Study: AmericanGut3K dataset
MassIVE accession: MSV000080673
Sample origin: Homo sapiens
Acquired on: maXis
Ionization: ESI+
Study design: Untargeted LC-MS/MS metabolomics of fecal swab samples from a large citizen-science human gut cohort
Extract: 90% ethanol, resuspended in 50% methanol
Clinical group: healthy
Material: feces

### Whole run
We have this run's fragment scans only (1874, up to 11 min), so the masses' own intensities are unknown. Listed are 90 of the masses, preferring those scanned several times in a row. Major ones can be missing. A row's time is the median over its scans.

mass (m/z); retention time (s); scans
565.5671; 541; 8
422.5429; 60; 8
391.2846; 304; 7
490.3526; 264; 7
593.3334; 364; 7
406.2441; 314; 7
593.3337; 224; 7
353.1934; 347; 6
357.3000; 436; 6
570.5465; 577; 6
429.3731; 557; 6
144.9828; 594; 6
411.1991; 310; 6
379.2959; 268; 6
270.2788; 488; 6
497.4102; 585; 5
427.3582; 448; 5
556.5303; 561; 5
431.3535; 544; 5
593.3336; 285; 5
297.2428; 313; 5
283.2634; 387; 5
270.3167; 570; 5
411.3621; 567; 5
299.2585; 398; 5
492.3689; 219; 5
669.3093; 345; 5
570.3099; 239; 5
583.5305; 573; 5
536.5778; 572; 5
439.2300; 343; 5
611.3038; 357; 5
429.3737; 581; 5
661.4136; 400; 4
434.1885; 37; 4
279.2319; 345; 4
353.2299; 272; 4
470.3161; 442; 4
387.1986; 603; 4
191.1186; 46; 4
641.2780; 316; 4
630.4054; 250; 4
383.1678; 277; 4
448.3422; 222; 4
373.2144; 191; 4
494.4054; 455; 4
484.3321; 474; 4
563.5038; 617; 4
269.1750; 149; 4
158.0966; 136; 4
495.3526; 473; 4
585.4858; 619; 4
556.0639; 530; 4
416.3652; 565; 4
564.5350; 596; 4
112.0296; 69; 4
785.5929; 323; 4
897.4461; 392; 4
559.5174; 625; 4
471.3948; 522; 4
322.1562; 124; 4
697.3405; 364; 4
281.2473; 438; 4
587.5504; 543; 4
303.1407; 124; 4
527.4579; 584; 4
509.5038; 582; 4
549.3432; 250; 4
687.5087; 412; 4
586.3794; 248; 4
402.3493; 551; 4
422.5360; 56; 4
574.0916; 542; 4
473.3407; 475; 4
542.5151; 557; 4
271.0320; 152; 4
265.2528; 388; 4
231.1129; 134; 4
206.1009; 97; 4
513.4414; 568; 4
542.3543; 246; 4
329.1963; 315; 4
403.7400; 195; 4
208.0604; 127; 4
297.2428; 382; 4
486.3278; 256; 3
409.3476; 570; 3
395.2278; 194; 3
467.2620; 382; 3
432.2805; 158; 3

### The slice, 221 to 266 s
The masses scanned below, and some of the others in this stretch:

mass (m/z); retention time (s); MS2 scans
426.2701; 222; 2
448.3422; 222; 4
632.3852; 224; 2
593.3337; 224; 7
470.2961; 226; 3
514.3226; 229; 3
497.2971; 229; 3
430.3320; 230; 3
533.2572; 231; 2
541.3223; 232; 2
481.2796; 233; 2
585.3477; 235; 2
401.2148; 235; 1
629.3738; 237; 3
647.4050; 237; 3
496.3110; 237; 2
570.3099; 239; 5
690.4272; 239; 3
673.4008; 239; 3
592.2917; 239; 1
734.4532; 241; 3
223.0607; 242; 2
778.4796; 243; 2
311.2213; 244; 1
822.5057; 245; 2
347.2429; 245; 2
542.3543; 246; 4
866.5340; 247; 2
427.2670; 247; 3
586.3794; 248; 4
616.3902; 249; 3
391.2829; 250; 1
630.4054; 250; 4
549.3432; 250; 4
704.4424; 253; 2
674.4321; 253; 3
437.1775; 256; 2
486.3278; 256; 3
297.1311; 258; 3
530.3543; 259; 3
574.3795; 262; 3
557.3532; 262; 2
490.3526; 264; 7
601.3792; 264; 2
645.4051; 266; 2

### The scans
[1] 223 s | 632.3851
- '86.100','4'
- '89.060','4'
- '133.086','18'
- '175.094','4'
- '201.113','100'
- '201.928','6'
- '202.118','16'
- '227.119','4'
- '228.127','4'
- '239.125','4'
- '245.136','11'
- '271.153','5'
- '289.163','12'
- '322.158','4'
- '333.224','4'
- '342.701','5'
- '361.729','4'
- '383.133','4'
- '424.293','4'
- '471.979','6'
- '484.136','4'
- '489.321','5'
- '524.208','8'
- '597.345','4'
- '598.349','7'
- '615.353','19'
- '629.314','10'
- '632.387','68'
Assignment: Ion C28H58NO14+, likely [M+NH4]+ of C28H54O14; structure open. A better scan would help confirm this. (p = 0.92).
Structure candidates for C28H54O14 [M+NH4]+, most likely first:
12% O=C(CCCCCCC(=O)OCCOCCOCCOCCOCCO)OCCOCCOCCOCCOCCO (in silico)
5% O=C(O)CCCCCCC(=O)OCCOCCOCCOCCOCCOCCOCCOCCOCCOCCO (in silico)
83% none of these

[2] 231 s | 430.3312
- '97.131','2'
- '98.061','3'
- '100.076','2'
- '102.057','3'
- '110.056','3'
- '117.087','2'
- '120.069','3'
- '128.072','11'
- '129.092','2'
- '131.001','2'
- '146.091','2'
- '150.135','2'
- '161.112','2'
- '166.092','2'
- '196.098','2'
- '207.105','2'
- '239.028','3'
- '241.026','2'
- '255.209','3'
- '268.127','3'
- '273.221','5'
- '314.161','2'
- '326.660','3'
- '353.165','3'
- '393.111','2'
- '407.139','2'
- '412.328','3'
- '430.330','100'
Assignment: Ion formula C27H44NO3+; adduct and structure open.

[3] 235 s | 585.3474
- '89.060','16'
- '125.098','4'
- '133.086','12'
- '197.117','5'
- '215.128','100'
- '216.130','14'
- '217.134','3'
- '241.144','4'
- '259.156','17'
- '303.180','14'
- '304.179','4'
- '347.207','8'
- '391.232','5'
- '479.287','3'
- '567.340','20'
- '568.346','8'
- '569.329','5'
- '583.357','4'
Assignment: Peaks explained: 347.207 C17H31O7+, 303.180 C15H27O6+, 215.128 C11H19O4+, 197.117 C11H17O3+, 133.086 C6H13O3+, 89.060 C4H9O2+. Ion C27H53O13+, likely [M+H]+ of C27H52O13; structure open. (p = 0.93).
Structure candidates for C27H52O13 [M+H]+, most likely first:
17% O=C(O)CCCCCCCC(=O)OCCOCCOCCOCCOCCOCCOCCOCCOCCO (in silico)
4% O=C(CCCCCCCC(=O)OCCOCCOCCOCCOCCO)OCCOCCOCCOCCO (in silico)
79% none of these

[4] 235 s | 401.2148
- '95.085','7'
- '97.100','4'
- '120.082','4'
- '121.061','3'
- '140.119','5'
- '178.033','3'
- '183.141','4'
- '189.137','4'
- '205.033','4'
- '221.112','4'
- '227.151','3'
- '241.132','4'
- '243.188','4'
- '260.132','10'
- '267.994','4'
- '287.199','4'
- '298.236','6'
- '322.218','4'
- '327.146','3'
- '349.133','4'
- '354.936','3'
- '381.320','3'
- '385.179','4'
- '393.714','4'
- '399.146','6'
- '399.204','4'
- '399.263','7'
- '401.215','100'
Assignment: Small ions: 95.085 C7H11+.

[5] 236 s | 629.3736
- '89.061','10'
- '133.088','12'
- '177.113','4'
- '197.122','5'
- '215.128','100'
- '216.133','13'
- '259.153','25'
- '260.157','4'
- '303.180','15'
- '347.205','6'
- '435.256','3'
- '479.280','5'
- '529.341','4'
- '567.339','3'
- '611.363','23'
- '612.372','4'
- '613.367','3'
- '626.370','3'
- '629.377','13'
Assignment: Peaks explained: 611.363 C29H55O13+, 303.180 C15H27O6+, 259.153 C13H23O5+, 215.128 C11H19O4+. Ion C29H57O14+, likely [M+H]+ of C29H56O14; structure open. (p = 0.97).
Structure candidates for C29H56O14 [M+H]+, most likely first:
20% O=C(O)CCCCCCCC(=O)OCCOCCOCCOCCOCCOCCOCCOCCOCCOCCO (in silico)
80% none of these

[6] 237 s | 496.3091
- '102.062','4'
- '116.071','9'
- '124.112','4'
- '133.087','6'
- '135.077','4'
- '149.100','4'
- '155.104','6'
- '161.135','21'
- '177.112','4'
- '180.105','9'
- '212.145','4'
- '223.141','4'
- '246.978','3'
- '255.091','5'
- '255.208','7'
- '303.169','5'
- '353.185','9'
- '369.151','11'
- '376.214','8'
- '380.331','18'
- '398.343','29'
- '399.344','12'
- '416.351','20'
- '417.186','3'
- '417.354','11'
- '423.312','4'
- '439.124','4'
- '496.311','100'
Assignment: Fragment formulas: 416.351 C27H46NO2+, 398.343 C27H44NO+, 161.135 C9H21S+, 116.071 C5H10NO2+. Ion formula C27H46NO5S+; adduct and structure open.

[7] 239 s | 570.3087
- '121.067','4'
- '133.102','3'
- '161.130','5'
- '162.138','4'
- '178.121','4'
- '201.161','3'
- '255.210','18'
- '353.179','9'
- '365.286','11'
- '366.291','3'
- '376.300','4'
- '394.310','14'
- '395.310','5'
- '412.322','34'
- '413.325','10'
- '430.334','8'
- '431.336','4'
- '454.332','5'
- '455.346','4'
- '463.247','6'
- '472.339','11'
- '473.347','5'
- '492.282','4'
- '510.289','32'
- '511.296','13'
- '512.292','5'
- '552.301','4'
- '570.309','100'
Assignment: Fragment formulas: 510.289 C27H44NO6S+, 412.322 C27H42NO2+, 394.310 C27H40NO+, 255.210 C19H27+. Ion C29H48NO8S+, likely [M+H]+ of C29H47NO8S; structure open. (p = 0.91)

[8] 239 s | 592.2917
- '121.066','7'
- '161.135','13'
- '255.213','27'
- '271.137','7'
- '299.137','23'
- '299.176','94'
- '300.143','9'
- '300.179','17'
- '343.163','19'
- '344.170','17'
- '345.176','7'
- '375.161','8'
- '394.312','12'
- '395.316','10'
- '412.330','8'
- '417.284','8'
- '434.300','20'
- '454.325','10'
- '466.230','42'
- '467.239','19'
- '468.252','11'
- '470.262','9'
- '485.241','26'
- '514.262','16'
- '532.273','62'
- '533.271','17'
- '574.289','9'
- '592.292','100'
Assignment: Appears at about the same time as scan 7, and the two masses fit one molecule, C29H47NO8S, as [M+H]+ there and [M+Na]+ here. The ion is then C29H47NNaO8S+.

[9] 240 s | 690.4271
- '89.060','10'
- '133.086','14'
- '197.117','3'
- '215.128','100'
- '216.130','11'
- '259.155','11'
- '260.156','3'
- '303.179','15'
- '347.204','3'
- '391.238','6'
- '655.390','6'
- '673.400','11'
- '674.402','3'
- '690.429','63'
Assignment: Ion C31H64NO15+, likely [M+NH4]+ of C31H60O15; structure open. (p = 0.93).
Structure candidates for C31H60O15 [M+NH4]+, most likely first:
19% O=C(O)CCCCCCCC(=O)OCCOCCOCCOCCOCCOCCOCCOCCOCCOCCOCCO (in silico)
81% none of these

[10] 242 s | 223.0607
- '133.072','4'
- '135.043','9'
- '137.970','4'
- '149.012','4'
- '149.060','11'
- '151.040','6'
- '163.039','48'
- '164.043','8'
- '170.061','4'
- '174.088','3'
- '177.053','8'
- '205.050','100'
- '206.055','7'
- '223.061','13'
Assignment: Tentative composition C11H11O5+. A better scan would help confirm this. (p = 0.81).
Structure candidates for C11H10O5 [M+H]+, most likely first:
15% 2-(5-methoxy-3-oxo-1H-2-benzofuran-1-yl)acetic acid, COc1ccc2c(c1)C(=O)OC2CC(=O)O
3% 2-(6-methoxy-3-oxo-1H-2-benzofuran-1-yl)acetic acid, COc1ccc2c(c1)C(CC(=O)O)OC2=O
82% none of these

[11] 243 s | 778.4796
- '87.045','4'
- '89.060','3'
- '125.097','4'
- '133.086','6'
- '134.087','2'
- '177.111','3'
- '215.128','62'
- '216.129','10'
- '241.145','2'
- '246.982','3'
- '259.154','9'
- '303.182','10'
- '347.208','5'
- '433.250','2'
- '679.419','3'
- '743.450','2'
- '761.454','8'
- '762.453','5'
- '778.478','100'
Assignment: Peaks explained: 259.154 C13H23O5+, 215.128 C11H19O4+. Ion C35H72NO17+, likely [M+NH4]+ of C35H68O17; structure open. (p = 0.94).
Structure candidates for C35H68O17 [M+NH4]+, most likely first:
20% O=C(O)CCCCCCCC(=O)OCCOCCOCCOCCOCCOCCOCCOCCOCCOCCOCCOCCOCCO (in silico)
80% none of these

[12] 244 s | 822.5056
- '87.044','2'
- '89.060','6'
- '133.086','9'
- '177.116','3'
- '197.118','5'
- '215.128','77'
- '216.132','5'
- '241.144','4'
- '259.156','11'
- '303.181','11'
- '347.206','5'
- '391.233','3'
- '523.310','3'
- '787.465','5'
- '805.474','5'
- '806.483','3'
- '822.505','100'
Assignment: Assigned ions: 347.206 C17H31O7+, 303.181 C15H27O6+, 215.128 C11H19O4+, 197.118 C11H17O3+, 133.086 C6H13O3+, 89.060 C4H9O2+. Ion C37H76NO18+, likely [M+NH4]+ of C37H72O18; structure open. (p = 0.91).
Structure candidates for C37H72O18 [M+NH4]+, most likely first:
17% O=C(O)CCCCCCCC(=O)OCCOCCOCCOCCOCCOCCOCCOCCOCCOCCOCCOCCOCCOCCO (in silico)
83% none of these

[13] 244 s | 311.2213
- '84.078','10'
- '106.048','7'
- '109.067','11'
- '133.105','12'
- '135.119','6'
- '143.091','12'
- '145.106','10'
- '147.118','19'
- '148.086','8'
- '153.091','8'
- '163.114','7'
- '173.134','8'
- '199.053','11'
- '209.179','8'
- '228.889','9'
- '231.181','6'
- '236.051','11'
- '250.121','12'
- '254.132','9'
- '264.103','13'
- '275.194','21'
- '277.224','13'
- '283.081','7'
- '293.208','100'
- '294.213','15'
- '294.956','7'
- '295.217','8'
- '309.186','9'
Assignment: Tentative composition C18H31O4+.

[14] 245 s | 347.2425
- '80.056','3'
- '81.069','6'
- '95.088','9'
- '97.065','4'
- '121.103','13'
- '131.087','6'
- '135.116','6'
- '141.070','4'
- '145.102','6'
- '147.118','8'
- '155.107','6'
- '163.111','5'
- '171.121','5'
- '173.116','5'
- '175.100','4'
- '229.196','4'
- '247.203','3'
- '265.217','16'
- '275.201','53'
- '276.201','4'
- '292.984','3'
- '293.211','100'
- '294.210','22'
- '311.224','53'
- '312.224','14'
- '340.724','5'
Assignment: Ion C18H35O6+, likely [M+H]+ of C18H34O6; structure open. A better scan would help confirm this. (p = 0.77).
Structure candidates for C18H34O6 [M+H]+, most likely first:
32% Phloionic acid, O=C(O)CCCCCCCC(O)C(O)CCCCCCCC(=O)O
68% none of these

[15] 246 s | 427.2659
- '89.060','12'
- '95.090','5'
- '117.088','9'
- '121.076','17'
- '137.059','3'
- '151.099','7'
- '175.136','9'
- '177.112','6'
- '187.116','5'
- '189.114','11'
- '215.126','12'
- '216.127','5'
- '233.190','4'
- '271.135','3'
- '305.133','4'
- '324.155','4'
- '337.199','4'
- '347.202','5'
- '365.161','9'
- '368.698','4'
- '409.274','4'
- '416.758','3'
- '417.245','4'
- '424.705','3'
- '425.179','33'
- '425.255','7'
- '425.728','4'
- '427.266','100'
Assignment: Small ions: 121.076 C7H9N2+, 89.060 C4H9O2+. Possible markers: 89.060 (polyethylene glycol unit).

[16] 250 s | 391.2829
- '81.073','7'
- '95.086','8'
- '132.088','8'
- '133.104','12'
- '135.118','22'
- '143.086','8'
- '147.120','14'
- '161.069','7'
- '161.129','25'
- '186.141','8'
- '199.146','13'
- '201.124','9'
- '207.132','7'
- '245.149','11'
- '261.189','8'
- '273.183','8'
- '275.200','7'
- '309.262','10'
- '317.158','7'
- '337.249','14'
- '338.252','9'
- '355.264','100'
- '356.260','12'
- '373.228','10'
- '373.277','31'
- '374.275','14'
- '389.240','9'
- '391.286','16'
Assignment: Ion formula C24H39O4+; adduct and structure open. A better scan would help confirm this.

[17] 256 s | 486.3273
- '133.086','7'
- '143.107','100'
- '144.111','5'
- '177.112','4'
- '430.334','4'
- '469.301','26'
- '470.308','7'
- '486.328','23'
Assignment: Ion C22H48NO10+, likely [M+NH4]+ of C22H44O10; structure open. (p = 0.99).
Structure candidates for C22H44O10 [M+NH4]+, most likely first:
45% CCCCCC(=O)OCCOCCOCCOCCOCCOCCOCCOCCO
55% none of these

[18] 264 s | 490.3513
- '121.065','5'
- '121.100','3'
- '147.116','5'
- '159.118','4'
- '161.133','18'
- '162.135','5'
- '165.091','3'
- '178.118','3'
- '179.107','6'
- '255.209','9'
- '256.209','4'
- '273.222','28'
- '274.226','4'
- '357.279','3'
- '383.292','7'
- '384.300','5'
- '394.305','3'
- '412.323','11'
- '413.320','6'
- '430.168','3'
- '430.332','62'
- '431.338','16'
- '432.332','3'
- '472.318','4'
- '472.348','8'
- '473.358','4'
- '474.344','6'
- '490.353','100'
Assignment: Fragments: 430.332 C27H44NO3+, 412.323 C27H42NO2+, 273.222 C19H29O+, 179.107 C11H15O2+, 161.133 C12H17+, 147.116 C11H15+. Ion C29H48NO5+, likely [M+H]+ of C29H47NO5; structure open. (p = 0.91). Class: Steroids and steroid derivatives.
Structure candidates for C29H47NO5 [M+H]+, most likely first:
15% CC(=O)OC1CC(CO)CNC12OC1CC3C4CCC5CC(O)CCC5(C)C4CCC3(C)C1C2C (in silico)
3% CC(=O)OC1CCC2(C)C(CCC3C2CCC2(C)C3CC3OC4(NCC(CO)CC4O)C(C)C32)C1 (in silico)
82% none of these

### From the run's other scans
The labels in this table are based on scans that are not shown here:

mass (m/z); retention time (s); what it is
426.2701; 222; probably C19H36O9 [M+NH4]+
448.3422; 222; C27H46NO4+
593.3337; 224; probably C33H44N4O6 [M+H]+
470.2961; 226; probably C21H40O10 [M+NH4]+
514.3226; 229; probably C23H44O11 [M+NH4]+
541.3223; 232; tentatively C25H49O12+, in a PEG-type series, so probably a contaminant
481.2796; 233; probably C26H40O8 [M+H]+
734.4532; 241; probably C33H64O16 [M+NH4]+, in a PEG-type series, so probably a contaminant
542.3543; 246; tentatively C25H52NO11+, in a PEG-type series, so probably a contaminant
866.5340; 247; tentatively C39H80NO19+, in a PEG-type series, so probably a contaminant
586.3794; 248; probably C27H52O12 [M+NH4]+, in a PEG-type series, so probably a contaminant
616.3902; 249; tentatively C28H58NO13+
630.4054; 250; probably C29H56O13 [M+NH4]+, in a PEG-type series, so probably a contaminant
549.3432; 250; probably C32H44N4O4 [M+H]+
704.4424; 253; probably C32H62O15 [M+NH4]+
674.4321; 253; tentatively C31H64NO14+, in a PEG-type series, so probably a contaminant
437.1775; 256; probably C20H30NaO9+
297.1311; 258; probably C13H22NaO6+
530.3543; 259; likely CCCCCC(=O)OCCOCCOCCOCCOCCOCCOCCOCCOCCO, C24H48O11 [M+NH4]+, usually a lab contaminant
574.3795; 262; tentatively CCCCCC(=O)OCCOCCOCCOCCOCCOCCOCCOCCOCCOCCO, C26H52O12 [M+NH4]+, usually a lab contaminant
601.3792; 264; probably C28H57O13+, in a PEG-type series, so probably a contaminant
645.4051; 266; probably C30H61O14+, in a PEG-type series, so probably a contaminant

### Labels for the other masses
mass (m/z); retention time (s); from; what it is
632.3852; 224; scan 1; probably C28H54O14 [M+NH4]+
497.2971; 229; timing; probably [M+H]+ of the molecule that gives 514.3226 (C23H44O11)
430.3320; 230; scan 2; probably C27H44NO3+
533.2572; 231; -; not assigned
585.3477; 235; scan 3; probably C27H52O13 [M+H]+, in a PEG-type series, so probably a contaminant
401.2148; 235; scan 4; not assigned
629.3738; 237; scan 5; probably C29H56O14 [M+H]+, in a PEG-type series, so probably a contaminant
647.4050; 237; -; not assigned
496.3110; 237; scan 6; probably C27H46NO5S+
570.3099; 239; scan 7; probably C29H47NO8S [M+H]+
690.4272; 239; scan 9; probably C31H60O15 [M+NH4]+, in a PEG-type series, so probably a contaminant
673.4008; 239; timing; probably [M+H]+ of the molecule that gives 690.4272 (C31H60O15), in a PEG-type series, so probably a contaminant
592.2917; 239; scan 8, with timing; probably [M+Na]+ of the molecule that gives 570.3099 (C29H47NO8S)
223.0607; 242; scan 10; tentatively C11H11O5+
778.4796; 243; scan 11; probably C35H68O17 [M+NH4]+, in a PEG-type series, so probably a contaminant
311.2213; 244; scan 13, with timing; probably [M+H-2H2O]+ of the molecule that gives 347.2429 (C18H34O6)
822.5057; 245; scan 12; probably C37H72O18 [M+NH4]+, in a PEG-type series, so probably a contaminant
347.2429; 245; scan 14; probably C18H34O6 [M+H]+
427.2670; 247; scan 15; not assigned
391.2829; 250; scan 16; probably C24H39O4+
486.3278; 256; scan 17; probably C22H44O10 [M+NH4]+, in a PEG-type series, so probably a contaminant
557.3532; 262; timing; probably [M+H]+ of the molecule that gives 574.3795 (tentatively CCCCCC(=O)OCCOCCOCCOCCOCCOCCOCCOCCOCCOCCO), usually a lab contaminant
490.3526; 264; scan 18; probably C29H47NO5 [M+H]+

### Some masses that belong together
- At 229 s, 2 masses probably come from one molecule, C23H44O11: 514.3226 [M+NH4]+ and 497.2971 [M+H]+.
- At 239 s, 2 masses probably come from one molecule, C29H47NO8S: 570.3099 [M+H]+ and 592.2917 [M+Na]+.
- At 239 s, 2 masses probably come from one molecule, C31H60O15, in a PEG-type series, so probably a contaminant: 690.4272 [M+NH4]+ and 673.4008 [M+H]+.
- At 245 s, 2 masses probably come from one molecule, C18H34O6: 347.2429 [M+H]+ and 311.2213 [M+H-2H2O]+.
- At 262 s, 2 masses probably come from one molecule, tentatively CCCCCC(=O)OCCOCCOCCOCCOCCOCCOCCOCCOCCOCCO (C26H52O12), usually a lab contaminant: 574.3795 [M+NH4]+ and 557.3532 [M+H]+.